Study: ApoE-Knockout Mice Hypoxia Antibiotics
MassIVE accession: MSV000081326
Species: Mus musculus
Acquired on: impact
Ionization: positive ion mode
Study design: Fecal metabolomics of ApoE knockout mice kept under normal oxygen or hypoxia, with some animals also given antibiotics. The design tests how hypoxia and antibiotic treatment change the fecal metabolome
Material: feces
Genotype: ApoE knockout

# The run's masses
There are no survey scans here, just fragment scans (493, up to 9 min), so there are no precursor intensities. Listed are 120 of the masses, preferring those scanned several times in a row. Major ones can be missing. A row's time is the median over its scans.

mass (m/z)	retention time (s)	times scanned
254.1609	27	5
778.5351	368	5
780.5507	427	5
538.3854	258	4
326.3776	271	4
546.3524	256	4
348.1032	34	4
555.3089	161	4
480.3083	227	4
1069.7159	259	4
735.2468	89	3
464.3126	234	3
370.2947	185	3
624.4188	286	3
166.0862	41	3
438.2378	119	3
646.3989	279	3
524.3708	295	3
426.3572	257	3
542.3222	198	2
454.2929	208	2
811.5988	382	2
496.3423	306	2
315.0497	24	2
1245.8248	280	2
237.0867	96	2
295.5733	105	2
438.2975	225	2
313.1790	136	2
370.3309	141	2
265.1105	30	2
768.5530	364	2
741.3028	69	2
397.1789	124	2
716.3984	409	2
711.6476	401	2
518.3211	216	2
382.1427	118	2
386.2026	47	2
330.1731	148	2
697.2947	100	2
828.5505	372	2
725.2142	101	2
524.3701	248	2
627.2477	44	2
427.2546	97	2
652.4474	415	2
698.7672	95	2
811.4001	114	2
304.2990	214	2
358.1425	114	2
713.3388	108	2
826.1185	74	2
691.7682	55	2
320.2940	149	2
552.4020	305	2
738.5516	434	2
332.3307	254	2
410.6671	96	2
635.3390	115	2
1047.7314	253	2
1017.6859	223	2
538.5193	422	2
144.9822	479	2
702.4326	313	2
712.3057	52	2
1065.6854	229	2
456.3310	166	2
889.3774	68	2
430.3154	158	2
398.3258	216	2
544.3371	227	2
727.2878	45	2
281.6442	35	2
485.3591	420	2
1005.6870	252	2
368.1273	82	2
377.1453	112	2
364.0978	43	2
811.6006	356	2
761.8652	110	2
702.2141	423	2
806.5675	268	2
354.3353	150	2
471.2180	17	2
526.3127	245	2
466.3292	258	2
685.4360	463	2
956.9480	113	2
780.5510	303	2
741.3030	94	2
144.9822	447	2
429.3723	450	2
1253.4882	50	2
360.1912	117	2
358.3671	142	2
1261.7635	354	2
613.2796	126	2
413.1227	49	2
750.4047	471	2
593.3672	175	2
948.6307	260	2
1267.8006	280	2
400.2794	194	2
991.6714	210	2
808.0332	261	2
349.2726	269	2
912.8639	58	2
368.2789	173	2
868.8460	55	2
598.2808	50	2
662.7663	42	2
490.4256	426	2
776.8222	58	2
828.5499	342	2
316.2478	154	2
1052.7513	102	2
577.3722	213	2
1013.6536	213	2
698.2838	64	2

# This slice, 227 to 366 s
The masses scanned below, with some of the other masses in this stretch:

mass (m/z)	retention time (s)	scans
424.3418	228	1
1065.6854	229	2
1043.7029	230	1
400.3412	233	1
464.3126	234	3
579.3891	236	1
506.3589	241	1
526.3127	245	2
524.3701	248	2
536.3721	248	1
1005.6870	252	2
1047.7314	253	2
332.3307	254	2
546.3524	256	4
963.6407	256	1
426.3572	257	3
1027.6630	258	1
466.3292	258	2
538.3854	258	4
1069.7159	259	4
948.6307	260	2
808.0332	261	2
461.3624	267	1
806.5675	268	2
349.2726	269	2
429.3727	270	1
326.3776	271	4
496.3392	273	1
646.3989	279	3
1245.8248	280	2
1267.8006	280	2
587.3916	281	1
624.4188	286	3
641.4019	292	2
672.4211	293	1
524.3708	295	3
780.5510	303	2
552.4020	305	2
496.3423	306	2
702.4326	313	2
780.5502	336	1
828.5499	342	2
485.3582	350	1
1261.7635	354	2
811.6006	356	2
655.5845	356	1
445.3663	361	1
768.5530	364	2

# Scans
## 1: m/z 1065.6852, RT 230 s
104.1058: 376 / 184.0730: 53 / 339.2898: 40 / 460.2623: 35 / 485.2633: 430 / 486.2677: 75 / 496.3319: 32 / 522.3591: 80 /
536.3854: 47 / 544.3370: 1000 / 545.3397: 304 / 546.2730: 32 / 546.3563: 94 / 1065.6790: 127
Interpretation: Ion formula C52H104N2NaO14P2+; adduct and structure open. Some main peaks are unassigned, so the spectrum may be mixed.

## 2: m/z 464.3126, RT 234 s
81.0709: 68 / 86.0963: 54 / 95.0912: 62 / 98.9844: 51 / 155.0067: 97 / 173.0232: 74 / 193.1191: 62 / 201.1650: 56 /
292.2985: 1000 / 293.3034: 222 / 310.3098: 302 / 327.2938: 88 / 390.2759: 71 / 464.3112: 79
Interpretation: Probably LPE O-18:2, C23H46NO6P, as [M+H]+. This scan alone may not settle the call.
Peak assignments:
- 86.0963 = C5H12N+
- 98.9844 = H4O4P+
- 292.2985 = C20H38N+ (C3H9O6P lost)
- 310.3098 = C20H40NO+ (C3H7O5P lost)
- 390.2759 = C20H41NO4P+ (C3H6O2 lost)
- 464.3112 = precursor

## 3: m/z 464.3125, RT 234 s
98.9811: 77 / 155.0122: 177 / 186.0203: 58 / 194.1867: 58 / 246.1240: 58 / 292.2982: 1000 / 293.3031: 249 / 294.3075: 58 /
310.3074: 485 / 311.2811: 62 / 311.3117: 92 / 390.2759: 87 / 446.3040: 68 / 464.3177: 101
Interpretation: Tentatively the lipid LPE O-18:2 (C23H46NO6P, [M+H]+). This scan alone may not settle the call.
Peak assignments:
- 246.1240 = C11H21NO3P+
- 292.2982 = C20H38N+ (C3H9O6P lost)
- 390.2759 = C20H41NO4P+ (C3H6O2 lost)
- 446.3040 = C23H45NO5P+ (H2O lost)

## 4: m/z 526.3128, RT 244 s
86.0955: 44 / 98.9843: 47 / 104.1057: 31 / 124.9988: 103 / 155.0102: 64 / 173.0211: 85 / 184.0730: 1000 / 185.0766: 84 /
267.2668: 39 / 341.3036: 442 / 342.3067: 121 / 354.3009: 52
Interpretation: Tentatively the lipid LPS 18:0 (C24H48NO9P, [M+H]+).
Peak assignments:
- 86.0955 = C5H12N+
- 98.9843 = H4O4P+
- 124.9988 = C2H6O4P+
- 155.0102 = C3H8O5P+
- 173.0211 = C3H10O6P+
- 184.0730 = C5H15NO4P+
- 341.3036 = C21H41O3+ (C3H8NO6P lost)
- 354.3009 = C21H40NO3+ (C3H9O6P lost)

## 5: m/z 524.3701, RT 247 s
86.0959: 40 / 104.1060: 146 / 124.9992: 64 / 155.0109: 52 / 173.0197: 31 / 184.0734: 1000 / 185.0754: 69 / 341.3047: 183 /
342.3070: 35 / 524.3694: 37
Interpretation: LPC 18:0, C26H54NO7P, [M+H]+; lysophosphatidylcholine by its class-specific fragments.
Peak assignments:
- 104.1060 = C5H14NO+
- 124.9992 = C2H6O4P+
- 155.0109 = C3H8O5P+
- 184.0734 = C5H15NO4P+
- 341.3047 = C21H41O3+ (C5H14NO4P lost)
- 524.3694 = precursor

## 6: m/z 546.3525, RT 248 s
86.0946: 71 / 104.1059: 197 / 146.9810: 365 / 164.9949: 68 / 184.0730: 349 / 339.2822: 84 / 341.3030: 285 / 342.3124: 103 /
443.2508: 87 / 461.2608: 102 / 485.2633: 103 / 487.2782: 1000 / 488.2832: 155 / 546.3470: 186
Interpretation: Tentatively the lipid LPC 18:0 (C26H54NO7P, [M+Na]+).
Peak assignments:
- 104.1059 = C5H14NO+
- 146.9810 = C2H5NaO4P+
- 341.3030 = C21H41O3+
- 443.2508 = C21H41NaO6P+ (C5H13NO lost)
- 461.2608 = C21H43NaO7P+ (C5H11N lost)
- 487.2782 = C23H45NaO7P+ (C3H9N lost)
- 546.3470 = precursor

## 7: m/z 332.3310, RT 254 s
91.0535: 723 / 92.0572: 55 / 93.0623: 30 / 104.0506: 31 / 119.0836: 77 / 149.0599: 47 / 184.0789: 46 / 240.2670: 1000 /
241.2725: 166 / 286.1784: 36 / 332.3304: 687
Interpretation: Ion formula C23H42N+; adduct and structure open. Class: Benzene and substituted derivatives. This scan alone may not settle the call.
Peak assignments:
- 91.0535 = C7H7+
- 240.2670 = C16H34N+ (C7H8 lost)
- 332.3304 = precursor

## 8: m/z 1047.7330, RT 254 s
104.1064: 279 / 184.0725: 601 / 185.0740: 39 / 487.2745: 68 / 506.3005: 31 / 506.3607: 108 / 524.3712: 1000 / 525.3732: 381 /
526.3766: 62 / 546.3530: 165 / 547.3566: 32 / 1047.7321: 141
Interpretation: Comes out with scan 5, and the two masses fit one molecule, C26H54NO7P, as [M+H]+ there and [2M+H]+ here. So this ion is probably C52H109N2O14P2+.

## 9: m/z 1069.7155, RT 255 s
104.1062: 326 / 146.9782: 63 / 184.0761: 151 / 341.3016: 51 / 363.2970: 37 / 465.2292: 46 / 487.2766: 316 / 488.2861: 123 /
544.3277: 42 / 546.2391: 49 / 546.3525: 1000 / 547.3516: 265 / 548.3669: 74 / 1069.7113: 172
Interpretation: Appears at about the same time as scan 6, and the two masses fit one molecule, C26H54NO7P, as [M+Na]+ there and [2M+Na]+ here. That would make the ion C52H108N2NaO14P2+.

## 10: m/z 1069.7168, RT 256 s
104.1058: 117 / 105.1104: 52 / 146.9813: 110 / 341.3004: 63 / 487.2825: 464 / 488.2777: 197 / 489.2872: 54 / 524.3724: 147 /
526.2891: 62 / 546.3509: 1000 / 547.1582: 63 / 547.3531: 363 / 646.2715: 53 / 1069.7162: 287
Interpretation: Appears at about the same time as scan 6, and the two masses fit one molecule, C26H54NO7P, as [M+Na]+ there and [2M+Na]+ here. The ion is then C52H108N2NaO14P2+.

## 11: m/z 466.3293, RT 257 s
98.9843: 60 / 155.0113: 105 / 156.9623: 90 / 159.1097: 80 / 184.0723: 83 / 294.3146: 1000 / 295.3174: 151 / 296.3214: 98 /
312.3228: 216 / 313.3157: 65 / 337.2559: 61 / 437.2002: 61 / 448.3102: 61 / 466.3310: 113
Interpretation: Likely formula C23H48NO6P ([M+H]+, ion C23H49NO6P+). Class: Glycerophospholipids. This scan alone may not settle the call.
Peak assignments:
- 98.9843 = H4O4P+
- 184.0723 = C5H15NO4P+
- 294.3146 = C20H40N+ (C3H9O6P lost)
- 466.3310 = precursor

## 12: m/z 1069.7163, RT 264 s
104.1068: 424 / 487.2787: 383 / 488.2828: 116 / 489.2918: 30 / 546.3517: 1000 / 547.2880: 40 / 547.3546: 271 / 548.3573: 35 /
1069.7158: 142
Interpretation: This mass peaks at the same time as that of scan 6, and the two masses fit one molecule, C26H54NO7P, as [M+Na]+ there and [2M+Na]+ here. So this ion is probably C52H108N2NaO14P2+.

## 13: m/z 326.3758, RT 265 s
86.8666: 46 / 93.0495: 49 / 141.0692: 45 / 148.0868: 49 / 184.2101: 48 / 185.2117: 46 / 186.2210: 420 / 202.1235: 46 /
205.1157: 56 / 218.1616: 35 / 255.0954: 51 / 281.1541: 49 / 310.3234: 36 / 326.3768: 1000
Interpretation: Ion formula C22H48N+; adduct and structure open. This scan alone may not settle the call.

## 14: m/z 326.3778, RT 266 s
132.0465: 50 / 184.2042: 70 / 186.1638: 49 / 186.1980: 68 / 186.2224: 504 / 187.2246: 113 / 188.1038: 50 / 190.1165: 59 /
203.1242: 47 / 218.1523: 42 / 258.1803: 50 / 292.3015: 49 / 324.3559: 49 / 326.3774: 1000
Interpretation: Tentative composition C22H48N+.

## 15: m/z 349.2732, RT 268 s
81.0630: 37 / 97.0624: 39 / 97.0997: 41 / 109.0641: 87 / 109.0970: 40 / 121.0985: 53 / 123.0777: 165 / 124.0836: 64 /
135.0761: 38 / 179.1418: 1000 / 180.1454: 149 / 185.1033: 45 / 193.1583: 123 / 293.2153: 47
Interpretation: Ion formula C22H37O3+; adduct and structure open. This scan alone may not settle the call.
Candidates for C22H36O3 [M+H]+, with the chance of each:
- CCCC=Cc1oc(CCCCCCCCCCC(=O)O)c(C)c1C 19%
- 12,15-Epoxy-13,14-dimethyleicosa-10,12,14-trienoic acid, CCCCCc1oc(C=CCCCCCCCCC(=O)O)c(C)c1C 17%
- none of these 64%
Peak assignments:
- 109.0641 = C7H9O+
- 179.1418 = C12H19O+ (C10H18O2 lost)
- 193.1583 = C13H21O+ (C9H16O2 lost)

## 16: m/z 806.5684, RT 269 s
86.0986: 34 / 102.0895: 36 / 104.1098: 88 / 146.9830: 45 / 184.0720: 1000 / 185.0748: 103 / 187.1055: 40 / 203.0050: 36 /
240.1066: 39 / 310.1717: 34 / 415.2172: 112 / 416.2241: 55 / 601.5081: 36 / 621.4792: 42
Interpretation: Probably PC 38:6, C46H80NO8P, as [M+H]+.
Peak assignments:
- 146.9830 = C4H4O4P+
- 184.0720 = C5H15NO4P+

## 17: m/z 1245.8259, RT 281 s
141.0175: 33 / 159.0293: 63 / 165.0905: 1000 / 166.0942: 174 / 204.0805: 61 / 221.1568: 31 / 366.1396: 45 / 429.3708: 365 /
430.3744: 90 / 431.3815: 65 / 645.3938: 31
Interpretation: Tentative composition C70H117O18+.
Peak assignments:
- 159.0293 = C6H7O5+
- 165.0905 = C10H13O2+
- 429.3708 = C29H49O2+

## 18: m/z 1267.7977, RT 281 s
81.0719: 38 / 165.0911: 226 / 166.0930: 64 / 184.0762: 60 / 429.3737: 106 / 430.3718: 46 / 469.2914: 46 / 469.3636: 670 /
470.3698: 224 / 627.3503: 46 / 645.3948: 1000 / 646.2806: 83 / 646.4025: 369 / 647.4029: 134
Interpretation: Ion formula C70H116NaO18+; adduct and structure open. Some main peaks are unassigned, so the spectrum may be mixed.

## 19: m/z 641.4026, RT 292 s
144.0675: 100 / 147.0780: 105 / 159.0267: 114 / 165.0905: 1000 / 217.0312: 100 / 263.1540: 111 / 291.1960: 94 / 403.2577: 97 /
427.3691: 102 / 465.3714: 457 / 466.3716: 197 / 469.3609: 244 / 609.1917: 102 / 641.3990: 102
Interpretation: Ion formula C36H58NaO8+; adduct and structure open. This scan alone may not settle the call.
Peak assignments:
- 147.0780 = C8H12NaO+
- 159.0267 = C4H8NaO5+
- 165.0905 = C10H13O2+
- 217.0312 = C6H10NaO7+
- 291.1960 = C18H27O3+
- 403.2577 = C26H36NaO2+
- 469.3609 = C29H50NaO3+ (C7H8O5 lost)

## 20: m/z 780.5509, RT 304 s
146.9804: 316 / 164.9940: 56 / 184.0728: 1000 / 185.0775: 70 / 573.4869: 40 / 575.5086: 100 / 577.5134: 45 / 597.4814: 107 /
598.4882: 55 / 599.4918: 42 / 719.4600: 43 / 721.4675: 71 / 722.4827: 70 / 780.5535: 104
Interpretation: Tentative composition C42H80NNaO8P+. Class: Glycerophospholipids.
Peak assignments:
- 146.9804 = C2H5NaO4P+
- 577.5134 = C35H70NaO4+
- 598.4882 = C33H70NNaO4P+ (C9H10O4 lost)
- 780.5535 = precursor

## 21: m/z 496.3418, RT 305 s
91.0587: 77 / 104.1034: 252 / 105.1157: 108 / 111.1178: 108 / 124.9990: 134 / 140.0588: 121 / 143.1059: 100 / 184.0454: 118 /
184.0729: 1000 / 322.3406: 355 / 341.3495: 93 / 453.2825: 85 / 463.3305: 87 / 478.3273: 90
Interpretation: Tentative composition C24H51NO7P+. Class: Glycerophospholipids.
Peak assignments:
- 124.9990 = C2H6O4P+
- 143.1059 = C8H15O2+
- 184.0729 = C5H15NO4P+
- 478.3273 = C24H49NO6P+ (H2O lost)

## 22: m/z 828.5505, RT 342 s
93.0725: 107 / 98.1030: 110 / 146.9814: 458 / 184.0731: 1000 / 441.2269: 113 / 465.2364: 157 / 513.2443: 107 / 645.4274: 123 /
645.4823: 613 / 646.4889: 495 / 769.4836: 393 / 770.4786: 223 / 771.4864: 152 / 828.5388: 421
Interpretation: Tentative composition C46H80NNaO8P+. Class: Glycerophospholipids.
Peak assignments:
- 146.9814 = C2H5NaO4P+
- 770.4786 = C43H72NaO8P+•
- 771.4864 = C43H73NaO8P+ (C3H7N lost)
- 828.5388 = precursor

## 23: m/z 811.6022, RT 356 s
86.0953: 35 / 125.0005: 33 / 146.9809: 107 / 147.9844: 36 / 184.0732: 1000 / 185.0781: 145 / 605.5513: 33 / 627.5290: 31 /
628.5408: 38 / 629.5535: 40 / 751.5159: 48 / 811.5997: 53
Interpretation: Probably PC 38:4, C46H84NO8P, as [M+H]+. The selected precursor is its M+1 isotope peak.

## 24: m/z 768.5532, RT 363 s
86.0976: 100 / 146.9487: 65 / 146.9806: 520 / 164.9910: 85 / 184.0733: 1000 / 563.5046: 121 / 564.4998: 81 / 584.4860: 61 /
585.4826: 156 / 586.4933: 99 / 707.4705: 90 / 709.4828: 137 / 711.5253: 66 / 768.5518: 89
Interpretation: Likely formula C43H78NO8P ([M+H]+, ion C43H79NO8P+). Class: Glycerophospholipids. This scan alone may not settle the call.
Peak assignments:
- 184.0733 = C5H15NO4P+
- 564.4998 = C35H66NO4+
- 585.4826 = C38H65O4+ (C5H14NO4P lost)
- 768.5518 = precursor

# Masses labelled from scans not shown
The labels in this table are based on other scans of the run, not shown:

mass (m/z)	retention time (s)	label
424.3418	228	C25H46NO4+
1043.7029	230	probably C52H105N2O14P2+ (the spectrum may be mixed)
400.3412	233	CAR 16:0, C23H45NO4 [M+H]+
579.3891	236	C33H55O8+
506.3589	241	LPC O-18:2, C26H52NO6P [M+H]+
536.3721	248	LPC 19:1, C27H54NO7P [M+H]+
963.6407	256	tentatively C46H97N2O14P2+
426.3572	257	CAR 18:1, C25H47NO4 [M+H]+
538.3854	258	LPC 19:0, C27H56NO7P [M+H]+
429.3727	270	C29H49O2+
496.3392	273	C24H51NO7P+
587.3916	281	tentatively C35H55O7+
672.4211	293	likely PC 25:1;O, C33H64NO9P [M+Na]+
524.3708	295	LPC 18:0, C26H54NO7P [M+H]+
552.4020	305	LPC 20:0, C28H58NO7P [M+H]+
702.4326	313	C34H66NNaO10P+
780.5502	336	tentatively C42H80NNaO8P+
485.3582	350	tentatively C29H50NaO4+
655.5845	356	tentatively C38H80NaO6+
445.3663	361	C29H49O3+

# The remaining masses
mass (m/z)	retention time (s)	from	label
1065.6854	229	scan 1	probably C52H104N2NaO14P2+ (the spectrum may be mixed)
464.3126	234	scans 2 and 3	likely LPE O-18:2, C23H46NO6P [M+H]+
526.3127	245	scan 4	tentatively LPS 18:0, C24H48NO9P [M+H]+
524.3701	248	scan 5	LPC 18:0, C26H54NO7P [M+H]+
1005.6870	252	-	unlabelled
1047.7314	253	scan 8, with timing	probably [2M+H]+ of the molecule that gives 524.3701 (LPC 18:0)
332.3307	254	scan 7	probably C23H42N+
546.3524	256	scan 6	tentatively LPC 18:0, C26H54NO7P [M+Na]+
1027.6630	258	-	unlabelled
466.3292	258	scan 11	probably C23H48NO6P [M+H]+
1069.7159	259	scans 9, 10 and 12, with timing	probably [2M+Na]+ of the molecule that gives 546.3524 (tentatively LPC 18:0)
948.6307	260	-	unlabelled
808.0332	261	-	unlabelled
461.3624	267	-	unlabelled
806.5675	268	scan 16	likely PC 38:6, C46H80NO8P [M+H]+
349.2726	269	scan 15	probably C22H37O3+
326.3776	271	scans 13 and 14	probably C22H48N+
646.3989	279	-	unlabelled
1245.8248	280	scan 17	tentatively C70H117O18+
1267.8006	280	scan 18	probably C70H116NaO18+ (the spectrum may be mixed)
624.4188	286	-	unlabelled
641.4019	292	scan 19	probably C36H58NaO8+
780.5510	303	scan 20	tentatively C42H80NNaO8P+
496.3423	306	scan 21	tentatively C24H51NO7P+
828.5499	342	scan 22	tentatively C46H80NNaO8P+
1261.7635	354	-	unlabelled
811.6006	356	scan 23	perhaps an isotope peak of C46H85NO8P+
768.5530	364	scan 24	probably C43H78NO8P [M+H]+

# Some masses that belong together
- At 248 s, 2 masses probably come from one molecule, LPC 18:0 (C26H54NO7P): 524.3701 [M+H]+ and 1047.7314 [2M+H]+.
- At 256 s, 2 masses probably come from one molecule, tentatively LPC 18:0 (C26H54NO7P): 546.3524 [M+Na]+ and 1069.7159 [2M+Na]+.